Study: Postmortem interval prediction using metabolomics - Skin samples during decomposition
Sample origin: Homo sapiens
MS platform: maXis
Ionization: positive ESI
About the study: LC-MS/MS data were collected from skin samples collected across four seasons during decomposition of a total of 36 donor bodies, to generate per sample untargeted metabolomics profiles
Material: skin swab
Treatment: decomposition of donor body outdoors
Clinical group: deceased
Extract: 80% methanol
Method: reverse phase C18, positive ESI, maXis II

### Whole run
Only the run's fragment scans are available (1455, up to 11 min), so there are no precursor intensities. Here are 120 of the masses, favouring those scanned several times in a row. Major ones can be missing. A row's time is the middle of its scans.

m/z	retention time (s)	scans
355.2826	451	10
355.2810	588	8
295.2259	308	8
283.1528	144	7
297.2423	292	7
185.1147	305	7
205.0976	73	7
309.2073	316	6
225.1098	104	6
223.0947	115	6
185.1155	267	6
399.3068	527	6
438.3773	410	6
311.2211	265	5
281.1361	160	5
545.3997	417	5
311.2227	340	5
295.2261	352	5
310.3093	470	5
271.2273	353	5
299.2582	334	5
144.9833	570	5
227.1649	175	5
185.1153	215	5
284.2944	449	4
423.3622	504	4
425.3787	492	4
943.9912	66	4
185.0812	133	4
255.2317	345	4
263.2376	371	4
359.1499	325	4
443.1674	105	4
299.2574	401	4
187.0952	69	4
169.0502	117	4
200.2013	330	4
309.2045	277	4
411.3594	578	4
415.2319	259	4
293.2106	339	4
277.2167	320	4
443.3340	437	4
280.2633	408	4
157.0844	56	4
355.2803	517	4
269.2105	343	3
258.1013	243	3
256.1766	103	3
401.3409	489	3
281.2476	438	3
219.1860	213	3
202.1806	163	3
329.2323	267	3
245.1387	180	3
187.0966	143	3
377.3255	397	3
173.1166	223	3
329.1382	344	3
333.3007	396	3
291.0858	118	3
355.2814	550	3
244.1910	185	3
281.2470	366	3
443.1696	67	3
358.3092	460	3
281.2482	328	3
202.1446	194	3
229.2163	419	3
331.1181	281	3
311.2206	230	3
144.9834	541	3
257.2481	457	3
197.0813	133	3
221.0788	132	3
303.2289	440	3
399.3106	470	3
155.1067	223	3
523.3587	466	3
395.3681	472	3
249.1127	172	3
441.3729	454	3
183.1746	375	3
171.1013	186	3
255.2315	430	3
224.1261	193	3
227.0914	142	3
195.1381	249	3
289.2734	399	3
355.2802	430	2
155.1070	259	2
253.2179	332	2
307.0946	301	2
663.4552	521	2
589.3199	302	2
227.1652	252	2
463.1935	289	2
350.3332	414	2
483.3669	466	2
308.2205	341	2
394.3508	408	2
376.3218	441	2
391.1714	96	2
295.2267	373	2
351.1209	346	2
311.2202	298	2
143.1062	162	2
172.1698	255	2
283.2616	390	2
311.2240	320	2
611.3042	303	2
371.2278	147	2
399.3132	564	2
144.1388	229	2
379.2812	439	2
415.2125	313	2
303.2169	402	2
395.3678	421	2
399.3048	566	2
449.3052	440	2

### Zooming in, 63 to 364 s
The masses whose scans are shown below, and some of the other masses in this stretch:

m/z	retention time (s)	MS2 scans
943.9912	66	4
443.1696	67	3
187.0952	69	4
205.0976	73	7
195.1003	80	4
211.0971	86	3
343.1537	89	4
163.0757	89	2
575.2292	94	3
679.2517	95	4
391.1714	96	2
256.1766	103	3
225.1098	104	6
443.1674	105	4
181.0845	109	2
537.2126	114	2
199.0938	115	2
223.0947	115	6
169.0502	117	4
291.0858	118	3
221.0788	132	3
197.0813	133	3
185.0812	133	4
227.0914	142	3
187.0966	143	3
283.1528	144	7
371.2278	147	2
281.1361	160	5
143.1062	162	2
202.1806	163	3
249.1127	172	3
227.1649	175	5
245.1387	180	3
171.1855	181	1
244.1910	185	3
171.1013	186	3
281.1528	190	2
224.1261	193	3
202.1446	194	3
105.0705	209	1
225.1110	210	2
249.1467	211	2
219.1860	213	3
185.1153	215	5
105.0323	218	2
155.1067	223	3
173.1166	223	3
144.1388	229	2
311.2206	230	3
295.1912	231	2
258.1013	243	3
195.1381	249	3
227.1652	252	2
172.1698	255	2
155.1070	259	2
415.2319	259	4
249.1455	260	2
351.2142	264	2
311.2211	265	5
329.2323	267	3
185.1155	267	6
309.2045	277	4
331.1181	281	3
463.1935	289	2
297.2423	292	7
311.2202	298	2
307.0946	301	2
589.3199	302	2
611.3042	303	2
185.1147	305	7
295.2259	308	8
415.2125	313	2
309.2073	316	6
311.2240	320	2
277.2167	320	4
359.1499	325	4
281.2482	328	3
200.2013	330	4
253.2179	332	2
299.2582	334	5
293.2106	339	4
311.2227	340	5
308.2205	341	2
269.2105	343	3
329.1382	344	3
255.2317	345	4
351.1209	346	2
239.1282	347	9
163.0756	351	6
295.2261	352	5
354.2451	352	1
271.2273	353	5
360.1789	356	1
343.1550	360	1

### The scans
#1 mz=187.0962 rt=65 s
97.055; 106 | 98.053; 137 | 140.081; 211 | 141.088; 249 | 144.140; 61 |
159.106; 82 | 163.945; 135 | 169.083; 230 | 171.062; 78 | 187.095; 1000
Best ion formula, uncertain: C9H15O4+. A better scan would help confirm this.

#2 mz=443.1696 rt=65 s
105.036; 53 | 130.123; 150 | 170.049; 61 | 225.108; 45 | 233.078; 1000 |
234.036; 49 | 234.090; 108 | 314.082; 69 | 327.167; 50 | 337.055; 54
The ion is C22H28NaO8+. A better scan would help confirm this.
Peak formulas, by exact mass:
- 233.078 C11H14NaO4+
- 225.108 C10H18NaO4+

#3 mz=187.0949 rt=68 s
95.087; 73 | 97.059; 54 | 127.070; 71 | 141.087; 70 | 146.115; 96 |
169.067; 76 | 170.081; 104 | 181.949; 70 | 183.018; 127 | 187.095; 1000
Best ion formula, uncertain: C9H15O4+. A better scan would help confirm this.

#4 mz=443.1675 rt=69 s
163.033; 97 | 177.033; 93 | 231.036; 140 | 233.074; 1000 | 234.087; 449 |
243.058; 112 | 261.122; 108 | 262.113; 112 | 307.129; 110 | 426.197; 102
The ion is C22H28NaO8+. A better scan would help confirm this. Much of the strong signal is not assigned to this ion.

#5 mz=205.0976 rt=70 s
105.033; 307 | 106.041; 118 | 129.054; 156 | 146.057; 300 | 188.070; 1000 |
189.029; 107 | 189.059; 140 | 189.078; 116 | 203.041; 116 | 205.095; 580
Likely formula C11H12N2O2 ([M+H]+, ion C11H13N2O2+).
Ranked candidates for C11H12N2O2 [M+H]+:
- Tryptophan, NC(Cc1c[nH]c2ccccc12)C(=O)O (16%)
- not listed (84%)
Peak formulas, by exact mass:
- 205.095 precursor
- 188.070 C11H10NO2+ (NH3 lost)
- 105.033 C7H5O+

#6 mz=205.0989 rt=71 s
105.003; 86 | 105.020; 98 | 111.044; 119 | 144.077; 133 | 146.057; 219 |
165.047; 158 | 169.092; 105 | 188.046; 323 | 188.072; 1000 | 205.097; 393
Tentatively Tryptophan, NC(Cc1c[nH]c2ccccc12)C(=O)O or a related isomer (C11H12N2O2, [M+H]+). A better scan would help confirm this.
Ranked candidates for C11H12N2O2 [M+H]+:
- Tryptophan, NC(Cc1c[nH]c2ccccc12)C(=O)O (41%)
- not listed (59%)
Peak formulas, by exact mass:
- 205.097 precursor
- 188.072 C11H10NO2+ (NH3 lost)
- 111.044 C6H7O2+ (C5H6N2 lost)

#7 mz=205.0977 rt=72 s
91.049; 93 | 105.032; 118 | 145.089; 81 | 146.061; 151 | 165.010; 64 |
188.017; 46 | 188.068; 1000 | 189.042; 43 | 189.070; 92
The ion is C11H13N2O2+.

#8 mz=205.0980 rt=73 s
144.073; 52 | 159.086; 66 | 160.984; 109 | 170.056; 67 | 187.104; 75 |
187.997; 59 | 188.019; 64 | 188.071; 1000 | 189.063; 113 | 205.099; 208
Likely formula C11H12N2O2 ([M+H]+, ion C11H13N2O2+).
Ranked candidates for C11H12N2O2 [M+H]+:
- Tryptophan, NC(Cc1c[nH]c2ccccc12)C(=O)O (29%)
- not listed (71%)
Peak formulas, by exact mass:
- 205.099 precursor
- 188.071 C11H10NO2+ (NH3 lost)

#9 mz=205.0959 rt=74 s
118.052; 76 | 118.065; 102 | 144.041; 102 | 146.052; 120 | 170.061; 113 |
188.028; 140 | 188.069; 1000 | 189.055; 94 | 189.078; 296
[M+H]+ of C11H12N2O2, probably Tryptophan, NC(Cc1c[nH]c2ccccc12)C(=O)O. Class: Indoles and derivatives.
Ranked candidates for C11H12N2O2 [M+H]+:
- Tryptophan, NC(Cc1c[nH]c2ccccc12)C(=O)O (74%)
- not listed (26%)
Peak formulas, by exact mass:
- 188.069 C11H10NO2+ (NH3 lost)
- 170.061 C11H8NO+ (H2O + NH3 lost)
- 118.065 C8H8N+ (*c1c[nH]c2ccccc12)

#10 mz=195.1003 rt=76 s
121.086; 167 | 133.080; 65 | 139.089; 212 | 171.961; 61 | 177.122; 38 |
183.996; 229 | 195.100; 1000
Best ion formula, uncertain: C9H16NaO3+. A better scan would help confirm this.

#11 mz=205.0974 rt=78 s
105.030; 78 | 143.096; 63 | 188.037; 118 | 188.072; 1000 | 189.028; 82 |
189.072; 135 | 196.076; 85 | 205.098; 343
Best ion formula, uncertain: C11H13N2O2+.
Ranked candidates for C11H12N2O2 [M+H]+:
- 4-hydroxy-2,3-dimethyl-1H-indole-5-carboxamide, Cc1[nH]c2ccc(C(N)=O)c(O)c2c1C (11%)
- not listed (89%)
Peak formulas, by exact mass:
- 205.098 precursor
- 188.072 C11H10NO2+ (NH3 lost)

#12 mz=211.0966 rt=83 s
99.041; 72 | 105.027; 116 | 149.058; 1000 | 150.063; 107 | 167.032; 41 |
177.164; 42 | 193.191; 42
The ion is C11H15O4+. A better scan would help confirm this. Much of the strong signal is not assigned to this ion.

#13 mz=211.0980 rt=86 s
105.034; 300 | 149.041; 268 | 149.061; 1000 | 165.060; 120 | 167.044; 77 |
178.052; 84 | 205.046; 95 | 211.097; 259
[M+H]+ of C11H14O4, probably 2-(2-Hydroxyethoxy)ethyl benzoate, O=C(OCCOCCO)c1ccccc1. Class: Benzene and substituted derivatives. A better scan would help confirm this.
Ranked candidates for C11H14O4 [M+H]+:
- 2-(2-Hydroxyethoxy)ethyl benzoate, O=C(OCCOCCO)c1ccccc1 (74%)
- not listed (26%)
Peak formulas, by exact mass:
- 211.097 precursor
- 149.061 C9H9O2+ (*CCOC(=O)c1ccccc1)
- 105.034 C7H5O+ benzoyl

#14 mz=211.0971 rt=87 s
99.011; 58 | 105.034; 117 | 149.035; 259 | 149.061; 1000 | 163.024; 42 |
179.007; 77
Tentatively 2-(2-Hydroxyethoxy)ethyl benzoate, O=C(OCCOCCO)c1ccccc1 (C11H14O4, [M+H]+). A better scan would help confirm this.
Ranked candidates for C11H14O4 [M+H]+:
- 2-(2-Hydroxyethoxy)ethyl benzoate, O=C(OCCOCCO)c1ccccc1 (60%)
- not listed (40%)
Peak formulas, by exact mass:
- 149.061 C9H9O2+ (C2H6O2 lost)
- 105.034 C7H5O+

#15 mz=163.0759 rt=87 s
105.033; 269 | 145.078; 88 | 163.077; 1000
The ion is C10H11O2+. A better scan would help confirm this.
Ranked candidates:
- Allyl benzoate, C=CCOC(=O)c1ccccc1 as [M+H]+ (34%)
- Benzoylacetone, CC(=O)CC(=O)c1ccccc1 as [M+H]+ (10%)
- 3-hydroxypropyl benzoate, O=C(OCCCO)c1ccccc1 as [M+H-H2O]+ (5%)
- not listed (51%)
Peak formulas, by exact mass:
- 163.077 precursor
- 105.033 C7H5O+ (C3H6O lost)

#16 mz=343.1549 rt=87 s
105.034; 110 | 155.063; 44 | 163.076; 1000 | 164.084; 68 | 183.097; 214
Tentatively Di(propylene glycol) dibenzoate, CC(COCC(C)OC(=O)c1ccccc1)OC(=O)c1ccccc1 (C20H22O5, [M+H]+). Class: Benzene and substituted derivatives.
Ranked candidates for C20H22O5 [M+H]+:
- Di(propylene glycol) dibenzoate, CC(COCC(C)OC(=O)c1ccccc1)OC(=O)c1ccccc1 (55%)
- 2-(2-benzoyloxypropoxy)propyl benzoate, CC(COC(=O)c1ccccc1)OCC(C)OC(=O)c1ccccc1 (20%)
- 3-(3-benzoyloxypropoxy)propyl benzoate, O=C(OCCCOCCCOC(=O)c1ccccc1)c1ccccc1 (6%)
- 2-(1-benzoyloxypropan-2-yloxy)propyl benzoate, CC(COC(=O)c1ccccc1)OC(C)COC(=O)c1ccccc1 (6%)
- not listed (13%)
Peak formulas, by exact mass:
- 163.076 C10H11O2+
- 105.034 C7H5O+

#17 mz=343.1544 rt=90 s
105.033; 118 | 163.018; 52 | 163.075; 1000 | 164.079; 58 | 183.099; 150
Tentatively Di(propylene glycol) dibenzoate, CC(COCC(C)OC(=O)c1ccccc1)OC(=O)c1ccccc1 (C20H22O5, [M+H]+). Class: Benzene and substituted derivatives.
Ranked candidates for C20H22O5 [M+H]+:
- Di(propylene glycol) dibenzoate, CC(COCC(C)OC(=O)c1ccccc1)OC(=O)c1ccccc1 (55%)
- 2-(2-benzoyloxypropoxy)propyl benzoate, CC(COC(=O)c1ccccc1)OCC(C)OC(=O)c1ccccc1 (20%)
- 3-(3-benzoyloxypropoxy)propyl benzoate, O=C(OCCCOCCCOC(=O)c1ccccc1)c1ccccc1 (6%)
- 2-(1-benzoyloxypropan-2-yloxy)propyl benzoate, CC(COC(=O)c1ccccc1)OC(C)COC(=O)c1ccccc1 (6%)
- not listed (13%)
Peak formulas, by exact mass:
- 163.075 C10H11O2+
- 105.033 C7H5O+

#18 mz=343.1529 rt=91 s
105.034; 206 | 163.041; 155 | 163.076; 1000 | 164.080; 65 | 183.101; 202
Tentatively Di(propylene glycol) dibenzoate, CC(COCC(C)OC(=O)c1ccccc1)OC(=O)c1ccccc1 (C20H22O5, [M+H]+). Class: Benzene and substituted derivatives. A better scan would help confirm this.
Ranked candidates for C20H22O5 [M+H]+:
- Di(propylene glycol) dibenzoate, CC(COCC(C)OC(=O)c1ccccc1)OC(=O)c1ccccc1 (54%)
- 2-(2-benzoyloxypropoxy)propyl benzoate, CC(COC(=O)c1ccccc1)OCC(C)OC(=O)c1ccccc1 (18%)
- 3-(3-benzoyloxypropoxy)propyl benzoate, O=C(OCCCOCCCOC(=O)c1ccccc1)c1ccccc1 (6%)
- 2-(1-benzoyloxypropan-2-yloxy)propyl benzoate, CC(COC(=O)c1ccccc1)OC(C)COC(=O)c1ccccc1 (6%)
- not listed (16%)
Peak formulas, by exact mass:
- 183.101 C10H15O3+
- 163.076 C10H11O2+
- 163.041 C9H7O3+
- 105.034 C7H5O+

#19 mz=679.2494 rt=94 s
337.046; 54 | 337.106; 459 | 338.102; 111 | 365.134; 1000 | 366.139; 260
Best ion formula, uncertain: C35H35N8O5S+. A better scan would help confirm this.
Ranked candidates for C35H34N8O5S [M+H]+:
- [C-]#[N+]C(=Cc1cc2c(s1)-c1ccc(N(C)CCOC(=O)NCc3ccc(COc4nc(N)nc5nc[nH]c45)cc3)cc1C2(C)C)C(=O)OC (19%)
- COC(=O)C(C#N)=Cc1cc2c(s1)-c1ccc(N(C)CCOC(=O)NCc3ccc(COc4nc(N)nc5nc[nH]c45)cc3)cc1C2(C)C (6%)
- not listed (75%)

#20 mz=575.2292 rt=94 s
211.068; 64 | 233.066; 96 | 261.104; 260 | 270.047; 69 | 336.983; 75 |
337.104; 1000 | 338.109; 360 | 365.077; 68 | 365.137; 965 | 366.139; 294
Best ion formula, uncertain: C31H36NaO9+. A better scan would help confirm this.

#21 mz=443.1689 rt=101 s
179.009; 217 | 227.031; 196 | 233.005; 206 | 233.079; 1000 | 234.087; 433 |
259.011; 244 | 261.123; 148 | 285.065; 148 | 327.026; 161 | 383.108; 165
Best ion formula, uncertain: C22H28NaO8+. A better scan would help confirm this.
Peak formulas, by exact mass:
- 383.108 C19H20NaO7+ (C3H8O lost)
- 261.123 C17H18NaO+
- 233.005 C9H6NaO6+
- 227.031 C11H8NaO4+

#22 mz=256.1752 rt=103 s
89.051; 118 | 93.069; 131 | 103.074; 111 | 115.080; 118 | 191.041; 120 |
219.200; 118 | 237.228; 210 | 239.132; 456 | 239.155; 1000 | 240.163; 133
The ion is C10H26NO6+. A better scan would help confirm this. Much of the strong signal is not assigned to this ion.

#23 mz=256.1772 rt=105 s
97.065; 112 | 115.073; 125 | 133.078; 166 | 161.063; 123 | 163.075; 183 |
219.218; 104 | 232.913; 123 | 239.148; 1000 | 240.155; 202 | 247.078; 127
Best ion formula, uncertain: C10H26NO6+. A better scan would help confirm this.

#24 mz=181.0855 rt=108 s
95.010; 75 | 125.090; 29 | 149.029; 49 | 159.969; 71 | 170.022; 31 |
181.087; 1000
Best ion formula, uncertain: C10H13O3+. A better scan would help confirm this.

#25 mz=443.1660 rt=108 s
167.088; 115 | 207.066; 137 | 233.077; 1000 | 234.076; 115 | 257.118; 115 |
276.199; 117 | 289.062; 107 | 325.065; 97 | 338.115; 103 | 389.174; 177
The ion is C22H28NaO8+. A better scan would help confirm this.
Peak formulas, by exact mass:
- 257.118 C16H17O3+
- 233.077 C11H14NaO4+
- 207.066 C11H11O4+

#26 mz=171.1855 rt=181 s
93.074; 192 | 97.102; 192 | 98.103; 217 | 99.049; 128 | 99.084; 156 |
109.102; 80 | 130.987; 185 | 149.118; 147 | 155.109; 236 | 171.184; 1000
Fragments with one fitting formula: 97.102 C7H13+.

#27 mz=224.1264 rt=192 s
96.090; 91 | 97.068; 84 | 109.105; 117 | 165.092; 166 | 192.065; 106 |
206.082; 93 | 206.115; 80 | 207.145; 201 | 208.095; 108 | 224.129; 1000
Best ion formula, uncertain: C12H18NO3+. A better scan would help confirm this.

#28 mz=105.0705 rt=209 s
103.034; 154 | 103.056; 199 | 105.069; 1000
The ion is C8H9+. A better scan would help confirm this.

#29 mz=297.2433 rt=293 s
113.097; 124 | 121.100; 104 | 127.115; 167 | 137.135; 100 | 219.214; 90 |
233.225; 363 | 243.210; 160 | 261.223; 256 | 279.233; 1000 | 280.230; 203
The ion is C18H33O3+.
Peak formulas, by exact mass:
- 279.233 C18H31O2+ (H2O lost)
- 261.223 C18H29O+ (2 H2O lost)
- 243.210 C18H27+ (3 H2O lost)
- 233.225 C17H29+ (CH2O2 + H2O lost)
- 121.100 C9H13+
- 113.097 C7H13O+

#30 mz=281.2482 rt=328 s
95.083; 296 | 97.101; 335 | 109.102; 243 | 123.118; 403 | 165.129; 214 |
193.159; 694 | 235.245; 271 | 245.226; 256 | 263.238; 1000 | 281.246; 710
The ion is C18H33O2+.
Peak formulas, by exact mass:
- 281.246 precursor
- 263.238 C18H31O+ (H2O lost)
- 245.226 C18H29+ (2 H2O lost)
- 193.159 C13H21O+ (C5H12O lost)
- 165.129 C11H17O+
- 123.118 C9H15+
- 109.102 C8H13+
- 97.101 C7H13+

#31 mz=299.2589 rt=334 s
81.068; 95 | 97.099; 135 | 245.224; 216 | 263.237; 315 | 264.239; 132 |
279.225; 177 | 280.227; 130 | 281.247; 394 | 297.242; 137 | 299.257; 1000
The ion is C18H35O3+.
Peak formulas, by exact mass:
- 299.257 precursor
- 281.247 C18H33O2+ (H2O lost)
- 263.237 C18H31O+ (2 H2O lost)
- 245.224 C18H29+ (3 H2O lost)
- 81.068 C6H9+

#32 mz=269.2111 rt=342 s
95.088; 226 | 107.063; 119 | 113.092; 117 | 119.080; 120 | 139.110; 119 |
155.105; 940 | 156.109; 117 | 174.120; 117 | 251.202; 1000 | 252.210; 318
The ion is C16H29O3+.
Peak formulas, by exact mass:
- 251.202 C16H27O2+ (H2O lost)
- 155.105 C9H15O2+
- 139.110 C9H15O+

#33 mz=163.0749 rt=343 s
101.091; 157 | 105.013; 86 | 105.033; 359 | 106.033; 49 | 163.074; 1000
The ion is C10H11O2+. Possibly formed in the source.
Peak formulas, by exact mass:
- 163.074 precursor
- 105.033 C7H5O+ (C3H6O lost)

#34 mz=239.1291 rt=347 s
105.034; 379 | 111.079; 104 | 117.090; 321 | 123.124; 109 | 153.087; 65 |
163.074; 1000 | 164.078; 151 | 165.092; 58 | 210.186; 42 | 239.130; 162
Likely formula C13H18O4 ([M+H]+, ion C13H19O4+).
Peak formulas, by exact mass:
- 239.130 precursor
- 165.092 C10H13O2+ (C3H6O2 lost)
- 163.074 C10H11O2+ (C3H8O2 lost)
- 117.090 C6H13O2+
- 105.034 C7H5O+

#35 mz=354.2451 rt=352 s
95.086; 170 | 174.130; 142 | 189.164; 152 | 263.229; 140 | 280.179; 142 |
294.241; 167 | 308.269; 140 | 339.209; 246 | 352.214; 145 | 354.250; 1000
Fragments with one fitting formula: 95.086 C7H11+.

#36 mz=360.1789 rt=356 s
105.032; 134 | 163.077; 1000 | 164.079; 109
Tentatively Di(propylene glycol) dibenzoate, CC(COCC(C)OC(=O)c1ccccc1)OC(=O)c1ccccc1 (C20H22O5, [M+NH4]+). Class: Benzene and substituted derivatives.
Ranked candidates for C20H22O5 [M+NH4]+:
- Di(propylene glycol) dibenzoate, CC(COCC(C)OC(=O)c1ccccc1)OC(=O)c1ccccc1 (63%)
- 2-(2-benzoyloxypropoxy)propyl benzoate, CC(COC(=O)c1ccccc1)OCC(C)OC(=O)c1ccccc1 (14%)
- 2-(1-benzoyloxypropan-2-yloxy)propyl benzoate, CC(COC(=O)c1ccccc1)OC(C)COC(=O)c1ccccc1 (6%)
- 3-(3-benzoyloxypropoxy)propyl benzoate, O=C(OCCCOCCCOC(=O)c1ccccc1)c1ccccc1 (4%)
- not listed (13%)
Peak formulas, by exact mass:
- 163.077 C10H11O2+
- 105.032 C7H5O+

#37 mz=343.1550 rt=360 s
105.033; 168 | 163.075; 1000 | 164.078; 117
Likely Di(propylene glycol) dibenzoate, CC(COCC(C)OC(=O)c1ccccc1)OC(=O)c1ccccc1 or a close isomer (C20H22O5, [M+H]+). A better scan would help confirm this.
Ranked candidates for C20H22O5 [M+H]+:
- Di(propylene glycol) dibenzoate, CC(COCC(C)OC(=O)c1ccccc1)OC(=O)c1ccccc1 (38%)
- 2-(2-benzoyloxypropoxy)propyl benzoate, CC(COC(=O)c1ccccc1)OCC(C)OC(=O)c1ccccc1 (5%)
- 3-(3-benzoyloxypropoxy)propyl benzoate, O=C(OCCCOCCCOC(=O)c1ccccc1)c1ccccc1 (4%)
- not listed (53%)
Peak formulas, by exact mass:
- 163.075 C10H11O2+
- 105.033 C7H5O+

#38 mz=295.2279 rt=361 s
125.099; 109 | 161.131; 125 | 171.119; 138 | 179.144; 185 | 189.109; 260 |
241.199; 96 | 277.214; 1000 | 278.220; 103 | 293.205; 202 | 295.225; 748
The ion is C18H31O3+.
Peak formulas, by exact mass:
- 295.225 precursor
- 277.214 C18H29O2+ (H2O lost)
- 179.144 C12H19O+
- 161.131 C12H17+

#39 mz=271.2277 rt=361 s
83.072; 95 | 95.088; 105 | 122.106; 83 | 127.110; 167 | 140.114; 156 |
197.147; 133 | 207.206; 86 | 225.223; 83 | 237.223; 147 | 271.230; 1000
Losses from the precursor: CH2O2 to 225.223.

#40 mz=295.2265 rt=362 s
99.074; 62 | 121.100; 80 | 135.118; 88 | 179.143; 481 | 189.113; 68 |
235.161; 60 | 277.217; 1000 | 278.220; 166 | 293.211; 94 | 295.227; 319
Likely formula C18H30O3 ([M+H]+, ion C18H31O3+).
Peak formulas, by exact mass:
- 295.227 precursor
- 277.217 C18H29O2+ (H2O lost)
- 179.143 C12H19O+
- 135.118 C10H15+
- 121.100 C9H13+

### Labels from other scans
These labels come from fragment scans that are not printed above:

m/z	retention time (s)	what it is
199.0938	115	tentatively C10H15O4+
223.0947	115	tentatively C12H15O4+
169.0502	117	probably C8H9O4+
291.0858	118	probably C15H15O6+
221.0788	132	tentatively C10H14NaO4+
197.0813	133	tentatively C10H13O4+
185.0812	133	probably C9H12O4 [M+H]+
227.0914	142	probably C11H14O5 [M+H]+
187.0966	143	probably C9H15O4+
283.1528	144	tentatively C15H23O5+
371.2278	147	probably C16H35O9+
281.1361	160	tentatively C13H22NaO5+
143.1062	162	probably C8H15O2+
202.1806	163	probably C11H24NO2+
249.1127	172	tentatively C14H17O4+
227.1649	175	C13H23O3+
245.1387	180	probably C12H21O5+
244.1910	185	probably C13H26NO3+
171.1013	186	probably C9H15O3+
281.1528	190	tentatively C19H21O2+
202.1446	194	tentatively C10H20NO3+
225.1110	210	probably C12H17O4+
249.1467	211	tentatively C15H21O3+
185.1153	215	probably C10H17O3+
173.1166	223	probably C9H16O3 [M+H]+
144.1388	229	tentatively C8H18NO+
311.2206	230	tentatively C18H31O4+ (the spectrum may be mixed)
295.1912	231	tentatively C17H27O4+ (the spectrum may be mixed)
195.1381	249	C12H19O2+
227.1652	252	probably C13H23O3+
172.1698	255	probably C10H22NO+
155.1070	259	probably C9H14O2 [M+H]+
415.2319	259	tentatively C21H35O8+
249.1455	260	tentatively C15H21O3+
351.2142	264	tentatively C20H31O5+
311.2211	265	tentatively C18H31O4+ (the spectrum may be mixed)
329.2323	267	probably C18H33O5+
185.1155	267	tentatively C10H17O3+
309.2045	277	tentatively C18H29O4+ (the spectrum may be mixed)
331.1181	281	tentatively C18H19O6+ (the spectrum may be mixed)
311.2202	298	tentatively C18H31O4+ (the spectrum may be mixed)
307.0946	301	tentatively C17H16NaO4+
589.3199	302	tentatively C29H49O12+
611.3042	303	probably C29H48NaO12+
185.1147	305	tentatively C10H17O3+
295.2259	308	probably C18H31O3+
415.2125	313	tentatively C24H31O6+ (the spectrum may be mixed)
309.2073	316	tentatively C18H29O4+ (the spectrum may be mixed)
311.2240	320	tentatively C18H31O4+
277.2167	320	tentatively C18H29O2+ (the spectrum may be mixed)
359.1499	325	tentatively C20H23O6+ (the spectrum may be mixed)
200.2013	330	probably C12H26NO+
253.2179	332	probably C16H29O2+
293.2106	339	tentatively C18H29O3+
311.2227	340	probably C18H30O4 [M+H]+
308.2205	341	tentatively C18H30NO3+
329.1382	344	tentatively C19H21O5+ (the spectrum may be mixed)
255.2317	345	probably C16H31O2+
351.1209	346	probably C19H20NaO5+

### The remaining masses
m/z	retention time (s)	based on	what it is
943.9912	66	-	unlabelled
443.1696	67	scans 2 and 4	probably C22H28NaO8+
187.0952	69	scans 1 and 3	tentatively C9H15O4+
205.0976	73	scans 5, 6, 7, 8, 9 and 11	likely Tryptophan, C11H12N2O2 [M+H]+
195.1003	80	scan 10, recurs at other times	tentatively C9H16NaO3+ (perhaps background, or a peak's tail)
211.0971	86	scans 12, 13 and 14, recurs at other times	likely 2-(2-Hydroxyethoxy)ethyl benzoate, C11H14O4 [M+H]+, usually a lab contaminant (perhaps background, or a peak's tail)
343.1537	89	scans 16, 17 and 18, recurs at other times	tentatively Di(propylene glycol) dibenzoate, C20H22O5 [M+H]+, usually a lab contaminant (perhaps background, or a peak's tail)
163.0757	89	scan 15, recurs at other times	probably C10H11O2+ (perhaps background, or a peak's tail)
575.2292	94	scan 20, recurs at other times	tentatively C31H36NaO9+ (perhaps background, or a peak's tail)
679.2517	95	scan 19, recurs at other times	tentatively C35H35N8O5S+ (perhaps background, or a peak's tail)
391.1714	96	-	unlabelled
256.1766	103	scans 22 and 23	probably C10H26NO6+ (the spectrum may be mixed)
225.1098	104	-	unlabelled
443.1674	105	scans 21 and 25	tentatively C22H28NaO8+
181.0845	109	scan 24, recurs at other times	tentatively C10H13O3+ (perhaps background, or a peak's tail)
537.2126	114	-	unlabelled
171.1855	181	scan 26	unlabelled
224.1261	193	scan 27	tentatively C12H18NO3+
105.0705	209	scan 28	probably C8H9+
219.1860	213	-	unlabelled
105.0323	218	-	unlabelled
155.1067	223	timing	probably [M+H-H2O]+ of the molecule that gives 173.1166 (C9H16O3)
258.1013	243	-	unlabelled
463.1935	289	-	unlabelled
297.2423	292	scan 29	C18H33O3+
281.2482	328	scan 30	C18H33O2+
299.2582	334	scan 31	C18H35O3+
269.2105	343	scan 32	C16H29O3+
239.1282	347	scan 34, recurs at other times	probably C13H18O4 [M+H]+ (perhaps background, or a peak's tail)
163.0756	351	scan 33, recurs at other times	C10H11O2+ (perhaps background, or a peak's tail)
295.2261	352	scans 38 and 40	probably C18H30O3 [M+H]+
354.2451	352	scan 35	unlabelled
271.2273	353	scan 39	unlabelled
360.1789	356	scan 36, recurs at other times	tentatively Di(propylene glycol) dibenzoate, C20H22O5 [M+NH4]+, usually a lab contaminant (perhaps background, or a peak's tail)
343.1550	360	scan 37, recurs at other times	likely Di(propylene glycol) dibenzoate or an isomer, C20H22O5 [M+H]+, usually a lab contaminant (perhaps background, or a peak's tail)

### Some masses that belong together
- At 223 s, 2 masses probably come from one molecule, C9H16O3: 173.1166 [M+H]+ and 155.1067 [M+H-H2O]+.